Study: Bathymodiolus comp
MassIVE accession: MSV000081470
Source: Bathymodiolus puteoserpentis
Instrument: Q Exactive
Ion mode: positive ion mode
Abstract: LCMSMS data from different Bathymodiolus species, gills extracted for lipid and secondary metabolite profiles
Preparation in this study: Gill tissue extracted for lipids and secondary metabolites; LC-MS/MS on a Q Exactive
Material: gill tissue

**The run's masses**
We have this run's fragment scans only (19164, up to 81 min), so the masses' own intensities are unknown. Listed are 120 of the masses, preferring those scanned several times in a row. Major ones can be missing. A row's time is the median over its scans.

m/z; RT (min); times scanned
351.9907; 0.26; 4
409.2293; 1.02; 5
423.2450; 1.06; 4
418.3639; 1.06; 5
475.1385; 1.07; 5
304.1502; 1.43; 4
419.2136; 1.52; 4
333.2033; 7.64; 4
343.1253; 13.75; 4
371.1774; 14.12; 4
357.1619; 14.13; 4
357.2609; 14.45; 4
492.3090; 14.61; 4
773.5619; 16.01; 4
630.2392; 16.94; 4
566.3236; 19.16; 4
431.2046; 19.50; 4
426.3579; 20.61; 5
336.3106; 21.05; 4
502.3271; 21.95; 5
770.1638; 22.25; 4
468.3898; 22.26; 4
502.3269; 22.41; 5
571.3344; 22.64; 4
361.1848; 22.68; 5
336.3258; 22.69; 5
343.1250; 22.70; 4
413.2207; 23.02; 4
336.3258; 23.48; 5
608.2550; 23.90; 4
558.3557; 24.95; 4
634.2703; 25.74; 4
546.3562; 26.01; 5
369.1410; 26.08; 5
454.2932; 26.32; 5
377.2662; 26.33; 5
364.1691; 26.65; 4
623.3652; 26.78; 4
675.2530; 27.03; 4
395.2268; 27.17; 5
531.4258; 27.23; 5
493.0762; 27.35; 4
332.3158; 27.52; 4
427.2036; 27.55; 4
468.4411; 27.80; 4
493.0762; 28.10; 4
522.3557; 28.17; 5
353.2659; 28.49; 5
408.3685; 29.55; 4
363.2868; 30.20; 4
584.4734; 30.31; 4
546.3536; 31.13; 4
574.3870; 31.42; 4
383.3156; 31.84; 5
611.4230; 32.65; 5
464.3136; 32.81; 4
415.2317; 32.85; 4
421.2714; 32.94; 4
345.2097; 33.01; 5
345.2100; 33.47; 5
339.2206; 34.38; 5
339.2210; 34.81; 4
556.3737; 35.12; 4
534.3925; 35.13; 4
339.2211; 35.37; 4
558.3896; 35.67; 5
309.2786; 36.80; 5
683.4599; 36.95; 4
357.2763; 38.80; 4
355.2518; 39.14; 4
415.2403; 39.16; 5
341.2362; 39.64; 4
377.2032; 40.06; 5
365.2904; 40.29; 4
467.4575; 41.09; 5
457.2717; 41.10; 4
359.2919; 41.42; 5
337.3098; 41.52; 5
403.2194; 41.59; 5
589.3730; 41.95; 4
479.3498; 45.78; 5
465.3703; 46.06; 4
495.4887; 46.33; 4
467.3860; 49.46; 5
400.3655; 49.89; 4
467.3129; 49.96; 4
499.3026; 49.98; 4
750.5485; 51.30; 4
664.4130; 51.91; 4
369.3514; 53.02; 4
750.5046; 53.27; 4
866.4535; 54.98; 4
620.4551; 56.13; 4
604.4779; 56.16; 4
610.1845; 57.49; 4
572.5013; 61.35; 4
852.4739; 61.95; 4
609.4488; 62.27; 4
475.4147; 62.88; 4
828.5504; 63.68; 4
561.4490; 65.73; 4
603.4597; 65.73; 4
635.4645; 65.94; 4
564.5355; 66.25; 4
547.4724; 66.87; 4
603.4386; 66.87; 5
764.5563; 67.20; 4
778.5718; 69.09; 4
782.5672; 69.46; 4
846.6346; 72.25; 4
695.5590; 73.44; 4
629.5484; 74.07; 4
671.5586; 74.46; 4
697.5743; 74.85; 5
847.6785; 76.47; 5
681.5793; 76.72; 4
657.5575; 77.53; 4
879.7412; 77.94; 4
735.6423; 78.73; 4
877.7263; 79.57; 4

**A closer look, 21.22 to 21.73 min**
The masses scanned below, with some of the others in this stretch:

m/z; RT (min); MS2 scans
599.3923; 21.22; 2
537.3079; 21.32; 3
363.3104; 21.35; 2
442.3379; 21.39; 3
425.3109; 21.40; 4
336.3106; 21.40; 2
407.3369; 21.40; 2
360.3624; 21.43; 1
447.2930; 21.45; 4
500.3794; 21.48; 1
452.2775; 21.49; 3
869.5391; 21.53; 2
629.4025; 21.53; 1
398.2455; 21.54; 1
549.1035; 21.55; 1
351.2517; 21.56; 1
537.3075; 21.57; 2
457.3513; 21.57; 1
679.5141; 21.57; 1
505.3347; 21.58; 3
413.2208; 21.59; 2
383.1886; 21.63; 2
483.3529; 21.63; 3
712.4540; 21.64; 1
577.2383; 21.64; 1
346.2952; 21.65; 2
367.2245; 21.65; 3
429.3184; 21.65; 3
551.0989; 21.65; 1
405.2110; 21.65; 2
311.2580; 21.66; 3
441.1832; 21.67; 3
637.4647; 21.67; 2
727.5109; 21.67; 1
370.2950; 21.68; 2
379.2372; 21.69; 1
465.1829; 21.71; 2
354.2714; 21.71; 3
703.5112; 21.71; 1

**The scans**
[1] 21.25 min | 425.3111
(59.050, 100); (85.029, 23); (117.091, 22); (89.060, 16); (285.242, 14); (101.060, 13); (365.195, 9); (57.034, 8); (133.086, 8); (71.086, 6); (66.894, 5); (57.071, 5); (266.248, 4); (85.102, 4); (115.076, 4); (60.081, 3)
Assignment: PPG (7), CC(O)COC(C)COC(C)COC(C)COC(C)COC(C)COC(C)CO or a close isomer (C21H44O8, [M+H]+). Estimated probability 0.92. Class: Organooxygen compounds.
Structure candidates for C21H44O8 [M+H]+, most likely first:
PPG (7), CC(O)COC(C)COC(C)COC(C)COC(C)COC(C)COC(C)CO 35%
CC(O)COCC(C)OCC(C)OCC(C)OCC(C)OCC(C)OCC(C)O 3%
not listed 62%
Peak assignments:
57.034 C3H5O+
57.071 C4H9+
59.050 C3H7O+
71.086 C5H11+
85.029 C4H5O2+
89.060 C4H9O2+
101.060 C5H9O2+
117.091 C6H13O2+
133.086 C6H13O3+

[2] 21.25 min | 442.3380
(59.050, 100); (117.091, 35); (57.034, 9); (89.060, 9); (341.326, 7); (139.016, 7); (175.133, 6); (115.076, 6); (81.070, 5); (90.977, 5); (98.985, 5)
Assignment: PPG (7), CC(O)COC(C)COC(C)COC(C)COC(C)COC(C)COC(C)CO or a close isomer (C21H44O8, [M+NH4]+). Estimated probability 0.92. Class: Organooxygen compounds.
Structure candidates for C21H44O8 [M+NH4]+, most likely first:
PPG (7), CC(O)COC(C)COC(C)COC(C)COC(C)COC(C)COC(C)CO 34%
CC(O)COCC(C)OCC(C)OCC(C)OCC(C)OCC(C)OCC(C)O 6%
not listed 60%
Peak assignments:
57.034 C3H5O+
59.050 C3H7O+
81.070 C6H9+
89.060 C4H9O2+
115.076 C6H11O2+
117.091 C6H13O2+
175.133 C9H19O3+

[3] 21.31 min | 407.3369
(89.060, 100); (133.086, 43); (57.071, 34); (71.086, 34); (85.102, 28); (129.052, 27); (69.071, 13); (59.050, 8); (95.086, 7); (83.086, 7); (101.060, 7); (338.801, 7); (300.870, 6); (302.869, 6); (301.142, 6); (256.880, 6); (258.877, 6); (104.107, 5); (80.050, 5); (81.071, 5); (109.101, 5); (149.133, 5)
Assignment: C22H47O6+; most likely C22H46O6 as [M+H]+. No structure assigned. Estimated probability 0.97. Class: Organooxygen compounds.
Peak assignments:
57.071 C4H9+
59.050 C3H7O+
69.071 C5H9+
71.086 C5H11+
81.071 C6H9+
83.086 C6H11+
85.102 C6H13+
95.086 C7H11+
101.060 C5H9O2+
109.101 C8H13+
149.133 C11H17+

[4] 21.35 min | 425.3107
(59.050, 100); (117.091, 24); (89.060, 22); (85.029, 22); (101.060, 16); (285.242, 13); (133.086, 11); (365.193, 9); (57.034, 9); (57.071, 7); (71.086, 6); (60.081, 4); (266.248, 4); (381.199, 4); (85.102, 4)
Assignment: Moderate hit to PPG (7), CC(O)COC(C)COC(C)COC(C)COC(C)COC(C)COC(C)CO; C21H44O8 as [M+H]+. The formula is firmer than the structure. (Organic oxygen compounds > Organooxygen compounds).
Peak assignments:
57.034 C3H5O+
59.050 C3H7O+
89.060 C4H9O2+
117.091 C6H13O2+

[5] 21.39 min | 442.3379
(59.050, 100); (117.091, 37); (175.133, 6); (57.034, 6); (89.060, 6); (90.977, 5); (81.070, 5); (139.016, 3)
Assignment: PPG (7), CC(O)COC(C)COC(C)COC(C)COC(C)COC(C)COC(C)CO or a close isomer (C21H44O8, [M+NH4]+). Estimated probability 0.93. Class: Organooxygen compounds.
Structure candidates for C21H44O8 [M+NH4]+, most likely first:
PPG (7), CC(O)COC(C)COC(C)COC(C)COC(C)COC(C)COC(C)CO 34%
CC(O)COCC(C)OCC(C)OCC(C)OCC(C)OCC(C)OCC(C)O 6%
not listed 60%
Peak assignments:
57.034 C3H5O+
59.050 C3H7O+
81.070 C6H9+
89.060 C4H9O2+
117.091 C6H13O2+
175.133 C9H19O3+

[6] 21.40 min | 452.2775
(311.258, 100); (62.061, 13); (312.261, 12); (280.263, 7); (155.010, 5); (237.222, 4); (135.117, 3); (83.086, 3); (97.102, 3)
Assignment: Fragments are those of a lysophosphatidylethanolamine. Mass fits LPE 16:1, C21H42NO7P, as [M+H]+.
Peak assignments:
62.061 C2H8NO+
155.010 C3H8O5P+

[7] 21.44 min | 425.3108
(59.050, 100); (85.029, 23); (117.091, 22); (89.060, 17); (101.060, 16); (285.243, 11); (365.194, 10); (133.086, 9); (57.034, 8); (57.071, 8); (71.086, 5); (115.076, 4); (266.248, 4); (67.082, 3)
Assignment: [M+H]+ of C21H44O8. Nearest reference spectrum PPG (7), CC(O)COC(C)COC(C)COC(C)COC(C)COC(C)COC(C)CO; the fit is partial, so an isomer is as likely. Compound class: Organic oxygen compounds > Organooxygen compounds.
Peak assignments:
57.034 C3H5O+
59.050 C3H7O+
89.060 C4H9O2+
115.076 C6H11O2+
117.091 C6H13O2+

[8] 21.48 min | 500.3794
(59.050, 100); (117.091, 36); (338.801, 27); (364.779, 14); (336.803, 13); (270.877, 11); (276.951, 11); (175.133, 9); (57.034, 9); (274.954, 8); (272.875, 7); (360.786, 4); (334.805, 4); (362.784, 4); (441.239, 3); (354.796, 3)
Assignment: PPG (8), CC(O)COC(C)COC(C)COC(C)COC(C)COC(C)COC(C)COC(C)CO or a close isomer (C24H50O9, [M+NH4]+). Estimated probability 0.97. Class: Organooxygen compounds.
Structure candidates for C24H50O9 [M+NH4]+, most likely first:
PPG (8), CC(O)COC(C)COC(C)COC(C)COC(C)COC(C)COC(C)COC(C)CO 40%
CC(O)COC(C)COC(C)COC(C)COCC(C)OCC(C)OCC(C)OCC(C)O 10%
not listed 50%
Peak assignments:
57.034 C3H5O+
59.050 C3H7O+
117.091 C6H13O2+
175.133 C9H19O3+

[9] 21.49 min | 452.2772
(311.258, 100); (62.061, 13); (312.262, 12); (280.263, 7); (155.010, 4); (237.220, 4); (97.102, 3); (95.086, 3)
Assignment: LPE 16:1, C21H42NO7P, [M+H]+; lysophosphatidylethanolamine by its class-specific fragments.
Peak assignments:
62.061 C2H8NO+
155.010 C3H8O5P+
311.258 C19H35O3+

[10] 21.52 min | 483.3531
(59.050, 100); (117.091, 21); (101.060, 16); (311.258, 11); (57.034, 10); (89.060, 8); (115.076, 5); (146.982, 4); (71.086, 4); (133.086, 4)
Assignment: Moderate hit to PPG (8), CC(O)COC(C)COC(C)COC(C)COC(C)COC(C)COC(C)COC(C)CO; C24H50O9 as [M+H]+. The formula is firmer than the structure. (Organic oxygen compounds > Organooxygen compounds).
Peak assignments:
57.034 C3H5O+
59.050 C3H7O+
115.076 C6H11O2+
117.091 C6H13O2+

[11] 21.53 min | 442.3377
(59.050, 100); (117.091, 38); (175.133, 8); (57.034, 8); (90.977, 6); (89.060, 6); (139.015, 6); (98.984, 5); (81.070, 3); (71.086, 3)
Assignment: PPG (7), CC(O)COC(C)COC(C)COC(C)COC(C)COC(C)COC(C)CO or a close isomer (C21H44O8, [M+NH4]+). Estimated probability 0.92. Class: Organooxygen compounds.
Structure candidates for C21H44O8 [M+NH4]+, most likely first:
PPG (7), CC(O)COC(C)COC(C)COC(C)COC(C)COC(C)COC(C)CO 33%
CC(O)COCC(C)OCC(C)OCC(C)OCC(C)OCC(C)OCC(C)O 6%
not listed 61%
Peak assignments:
57.034 C3H5O+
59.050 C3H7O+
89.060 C4H9O2+
117.091 C6H13O2+
175.133 C9H19O3+

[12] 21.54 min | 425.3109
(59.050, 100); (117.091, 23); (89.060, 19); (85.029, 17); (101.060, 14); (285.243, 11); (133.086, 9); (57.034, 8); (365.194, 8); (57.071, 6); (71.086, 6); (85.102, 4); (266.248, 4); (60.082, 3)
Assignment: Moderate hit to PPG (7), C(O)C(C)OCC(C)OCC(C)OCC(C)OCC(C)OCC(C)OCC(C)O; C21H44O8 as [M+H]+. The formula is firmer than the structure. Compound class: Organooxygen compounds.
Peak assignments:
57.034 C3H5O+
59.050 C3H7O+
89.060 C4H9O2+
117.091 C6H13O2+

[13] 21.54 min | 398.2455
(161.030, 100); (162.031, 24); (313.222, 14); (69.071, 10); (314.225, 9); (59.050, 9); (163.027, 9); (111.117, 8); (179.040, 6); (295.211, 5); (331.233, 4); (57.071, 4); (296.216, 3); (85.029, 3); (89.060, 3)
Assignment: Low-mass fragments fit 111.117 C8H15+, 69.071 C5H9+.

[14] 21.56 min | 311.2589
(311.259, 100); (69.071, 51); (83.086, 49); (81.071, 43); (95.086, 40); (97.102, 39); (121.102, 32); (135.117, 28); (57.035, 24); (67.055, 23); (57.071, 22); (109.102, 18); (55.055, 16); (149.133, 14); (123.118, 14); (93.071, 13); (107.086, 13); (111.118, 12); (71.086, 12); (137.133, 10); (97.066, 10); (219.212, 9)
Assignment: Ion formula C19H35O3+; adduct and structure open. Estimated probability 1.00. Class: Glycerolipids. May be an in-source fragment.
Peak assignments:
55.055 C4H7+
57.035 C3H5O+
57.071 C4H9+
67.055 C5H7+
69.071 C5H9+
71.086 C5H11+
81.071 C6H9+
83.086 C6H11+
93.071 C7H9+
95.086 C7H11+
97.066 C6H9O+
97.102 C7H13+
107.086 C8H11+
109.102 C8H13+
111.118 C8H15+
121.102 C9H13+
123.118 C9H15+
135.117 C10H15+
137.133 C10H17+
149.133 C11H17+
219.212 C16H27+
311.259 C19H35O3+ (precursor)

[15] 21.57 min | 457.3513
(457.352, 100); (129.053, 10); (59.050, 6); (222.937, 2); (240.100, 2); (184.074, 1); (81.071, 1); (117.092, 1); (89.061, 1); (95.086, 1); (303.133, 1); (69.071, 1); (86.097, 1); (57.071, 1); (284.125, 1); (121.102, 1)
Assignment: Low-mass fragments fit 117.092 C6H13O2+, 95.086 C7H11+, 89.061 C4H9O2+.

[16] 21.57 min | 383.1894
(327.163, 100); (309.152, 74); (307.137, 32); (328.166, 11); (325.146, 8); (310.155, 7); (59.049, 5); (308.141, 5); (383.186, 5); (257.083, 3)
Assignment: Likely iron adduct ion: FeC14H37N3O3S+. Estimated probability 0.61.

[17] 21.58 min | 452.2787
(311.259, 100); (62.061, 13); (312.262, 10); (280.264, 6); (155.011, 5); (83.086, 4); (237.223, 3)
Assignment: LPE 16:1, C21H42NO7P, [M+H]+; lysophosphatidylethanolamine by its class-specific fragments.
Peak assignments:
62.061 C2H8NO+
155.011 C3H8O5P+
280.264 C18H34NO+
311.259 C19H35O3+

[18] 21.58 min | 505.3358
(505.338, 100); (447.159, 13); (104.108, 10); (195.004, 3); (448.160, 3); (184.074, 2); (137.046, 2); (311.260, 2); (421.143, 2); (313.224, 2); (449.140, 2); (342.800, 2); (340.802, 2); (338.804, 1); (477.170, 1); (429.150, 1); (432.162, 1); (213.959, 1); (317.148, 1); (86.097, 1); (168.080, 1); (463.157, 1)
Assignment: Ion formula C24H50NaO9+; adduct and structure open. This ion alone may not settle the call.

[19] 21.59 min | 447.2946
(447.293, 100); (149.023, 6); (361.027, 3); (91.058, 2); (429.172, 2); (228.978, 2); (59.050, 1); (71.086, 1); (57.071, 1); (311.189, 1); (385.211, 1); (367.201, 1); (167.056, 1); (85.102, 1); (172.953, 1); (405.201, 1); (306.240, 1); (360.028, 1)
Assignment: Tentative composition C21H44NaO8+. This ion alone may not settle the call.

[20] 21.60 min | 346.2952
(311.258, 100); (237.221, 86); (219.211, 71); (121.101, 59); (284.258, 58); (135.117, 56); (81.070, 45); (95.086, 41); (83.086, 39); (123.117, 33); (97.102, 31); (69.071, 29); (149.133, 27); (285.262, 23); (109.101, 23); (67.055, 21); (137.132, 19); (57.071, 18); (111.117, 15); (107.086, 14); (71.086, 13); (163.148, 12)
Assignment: Ion formula C19H40NO4+; adduct and structure open. Estimated probability 1.00. Class: Glycerolipids.
Peak assignments:
57.071 C4H9+
67.055 C5H7+
69.071 C5H9+
71.086 C5H11+
81.070 C6H9+
83.086 C6H11+
95.086 C7H11+
97.102 C7H13+
107.086 C8H11+
109.101 C8H13+
111.117 C8H15+
121.101 C9H13+
123.117 C9H15+
135.117 C10H15+
137.132 C10H17+
149.133 C11H17+
163.148 C12H19+
219.211 C16H27+
237.221 C16H29O+

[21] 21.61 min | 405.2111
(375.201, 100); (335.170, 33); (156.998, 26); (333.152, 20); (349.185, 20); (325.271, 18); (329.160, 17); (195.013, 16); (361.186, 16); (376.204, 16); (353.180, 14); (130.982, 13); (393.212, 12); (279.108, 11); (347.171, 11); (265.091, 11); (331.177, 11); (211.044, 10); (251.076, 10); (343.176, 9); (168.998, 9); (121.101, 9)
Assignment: Precursor loses CH2O to 375.201. Low-mass fragments fit 121.101 C9H13+.

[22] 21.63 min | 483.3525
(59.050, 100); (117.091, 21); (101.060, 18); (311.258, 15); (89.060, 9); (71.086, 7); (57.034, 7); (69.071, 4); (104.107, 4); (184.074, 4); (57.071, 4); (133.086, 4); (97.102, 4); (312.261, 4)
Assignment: Tentative: PPG (8) (C24H50O9, [M+H]+), CC(O)COC(C)COC(C)COC(C)COC(C)COC(C)COC(C)COC(C)CO, or a close isomer. Belongs to Organic oxygen compounds > Organooxygen compounds.
Peak assignments:
57.034 C3H5O+
59.050 C3H7O+
117.091 C6H13O2+

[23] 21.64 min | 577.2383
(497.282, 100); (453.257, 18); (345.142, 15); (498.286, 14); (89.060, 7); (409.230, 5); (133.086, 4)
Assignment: Precursor loses SO3 to 497.282. Low-mass fragments fit 89.060 C4H9O2+.

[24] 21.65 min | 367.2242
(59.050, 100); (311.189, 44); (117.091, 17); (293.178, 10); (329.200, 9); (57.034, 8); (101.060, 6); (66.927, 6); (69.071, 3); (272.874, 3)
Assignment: Probably MG 16:1, C19H36O4, as [M+K]+. This ion alone may not settle the call. Estimated probability 0.79.
Peak assignments:
57.034 C3H5O+
59.050 C3H7O+
101.060 C5H9O2+
117.091 C6H13O2+

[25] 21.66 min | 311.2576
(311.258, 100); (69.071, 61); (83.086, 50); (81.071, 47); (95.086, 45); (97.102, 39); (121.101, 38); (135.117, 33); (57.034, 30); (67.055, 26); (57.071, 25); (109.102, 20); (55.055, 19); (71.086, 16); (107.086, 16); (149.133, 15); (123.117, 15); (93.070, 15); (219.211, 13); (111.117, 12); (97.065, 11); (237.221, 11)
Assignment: Ion formula C19H35O3+; adduct and structure open. Estimated probability 1.00. Class: Glycerolipids.
Peak assignments:
55.055 C4H7+
57.034 C3H5O+
57.071 C4H9+
67.055 C5H7+
69.071 C5H9+
71.086 C5H11+
81.071 C6H9+
83.086 C6H11+
93.070 C7H9+
95.086 C7H11+
97.065 C6H9O+
97.102 C7H13+
107.086 C8H11+
109.102 C8H13+
111.117 C8H15+
121.101 C9H13+
123.117 C9H15+
135.117 C10H15+
149.133 C11H17+
219.211 C16H27+
237.221 C16H29O+
311.258 C19H35O3+ (precursor)

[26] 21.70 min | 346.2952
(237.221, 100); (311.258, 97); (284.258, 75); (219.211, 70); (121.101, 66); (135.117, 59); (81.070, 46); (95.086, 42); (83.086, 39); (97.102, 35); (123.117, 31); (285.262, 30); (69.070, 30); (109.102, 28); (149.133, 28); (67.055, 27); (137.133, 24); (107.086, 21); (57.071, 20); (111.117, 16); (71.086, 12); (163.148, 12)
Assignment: Elutes with scan 24, and the two masses fit one molecule, C19H36O4, as [M+K]+ there and [M+NH4]+ here. So this ion is probably C19H40NO4+.
Peak assignments:
57.071 C4H9+
67.055 C5H7+
69.070 C5H9+
71.086 C5H11+
81.070 C6H9+
83.086 C6H11+
95.086 C7H11+
97.102 C7H13+
107.086 C8H11+
109.102 C8H13+
111.117 C8H15+
121.101 C9H13+
123.117 C9H15+
135.117 C10H15+
137.133 C10H17+
149.133 C11H17+
163.148 C12H19+
219.211 C16H27+
237.221 C16H29O+
284.258 C17H34NO2+

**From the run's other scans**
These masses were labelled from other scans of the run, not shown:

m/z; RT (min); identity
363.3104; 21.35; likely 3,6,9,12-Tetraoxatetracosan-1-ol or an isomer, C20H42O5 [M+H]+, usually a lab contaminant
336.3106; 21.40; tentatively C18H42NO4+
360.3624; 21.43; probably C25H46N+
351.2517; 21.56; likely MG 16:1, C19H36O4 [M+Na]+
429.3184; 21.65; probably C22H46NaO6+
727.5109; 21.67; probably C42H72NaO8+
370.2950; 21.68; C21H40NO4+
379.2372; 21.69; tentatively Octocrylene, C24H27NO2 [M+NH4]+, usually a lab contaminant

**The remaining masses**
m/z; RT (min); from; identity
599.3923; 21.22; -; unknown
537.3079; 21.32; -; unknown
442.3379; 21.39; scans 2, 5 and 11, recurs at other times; PPG (7) or an isomer, C21H44O8 [M+NH4]+, usually a lab contaminant (perhaps background, or a peak's tail)
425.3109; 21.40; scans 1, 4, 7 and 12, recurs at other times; PPG (7) or an isomer, C21H44O8 [M+H]+, usually a lab contaminant (perhaps background, or a peak's tail)
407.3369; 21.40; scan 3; probably C22H46O6 [M+H]+
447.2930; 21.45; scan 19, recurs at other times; tentatively C21H44NaO8+ (perhaps background, or a peak's tail)
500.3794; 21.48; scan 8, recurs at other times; PPG (8) or an isomer, C24H50O9 [M+NH4]+, usually a lab contaminant (perhaps background, or a peak's tail)
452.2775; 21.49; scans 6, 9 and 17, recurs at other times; LPE 16:1, C21H42NO7P [M+H]+ (perhaps background, or a peak's tail)
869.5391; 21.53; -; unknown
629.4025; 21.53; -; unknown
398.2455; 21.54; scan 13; unknown
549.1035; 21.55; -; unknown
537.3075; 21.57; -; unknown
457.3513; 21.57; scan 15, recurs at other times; unknown (perhaps background, or a peak's tail)
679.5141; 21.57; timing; probably [2M+Na]+ of the molecule that gives 367.2245 (likely MG 16:1)
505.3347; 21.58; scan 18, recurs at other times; probably C24H50NaO9+ (perhaps background, or a peak's tail)
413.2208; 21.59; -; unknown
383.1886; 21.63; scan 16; probably an iron adduct ion
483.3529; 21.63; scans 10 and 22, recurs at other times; tentatively PPG (8) or an isomer, C24H50O9 [M+H]+, usually a lab contaminant (perhaps background, or a peak's tail)
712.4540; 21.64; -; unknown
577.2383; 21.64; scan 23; unknown
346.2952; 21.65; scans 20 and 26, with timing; probably [M+NH4]+ of the molecule that gives 367.2245 (likely MG 16:1)
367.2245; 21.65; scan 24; likely MG 16:1, C19H36O4 [M+K]+
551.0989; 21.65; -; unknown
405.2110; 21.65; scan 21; unknown
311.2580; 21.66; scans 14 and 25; C19H35O3+
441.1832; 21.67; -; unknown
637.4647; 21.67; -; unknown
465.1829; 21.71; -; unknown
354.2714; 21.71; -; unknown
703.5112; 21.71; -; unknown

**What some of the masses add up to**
- At 21.65 min, 3 masses probably come from one molecule, likely MG 16:1 (C19H36O4): 367.2245 [M+K]+, 346.2952 [M+NH4]+ and 679.5141 [2M+Na]+.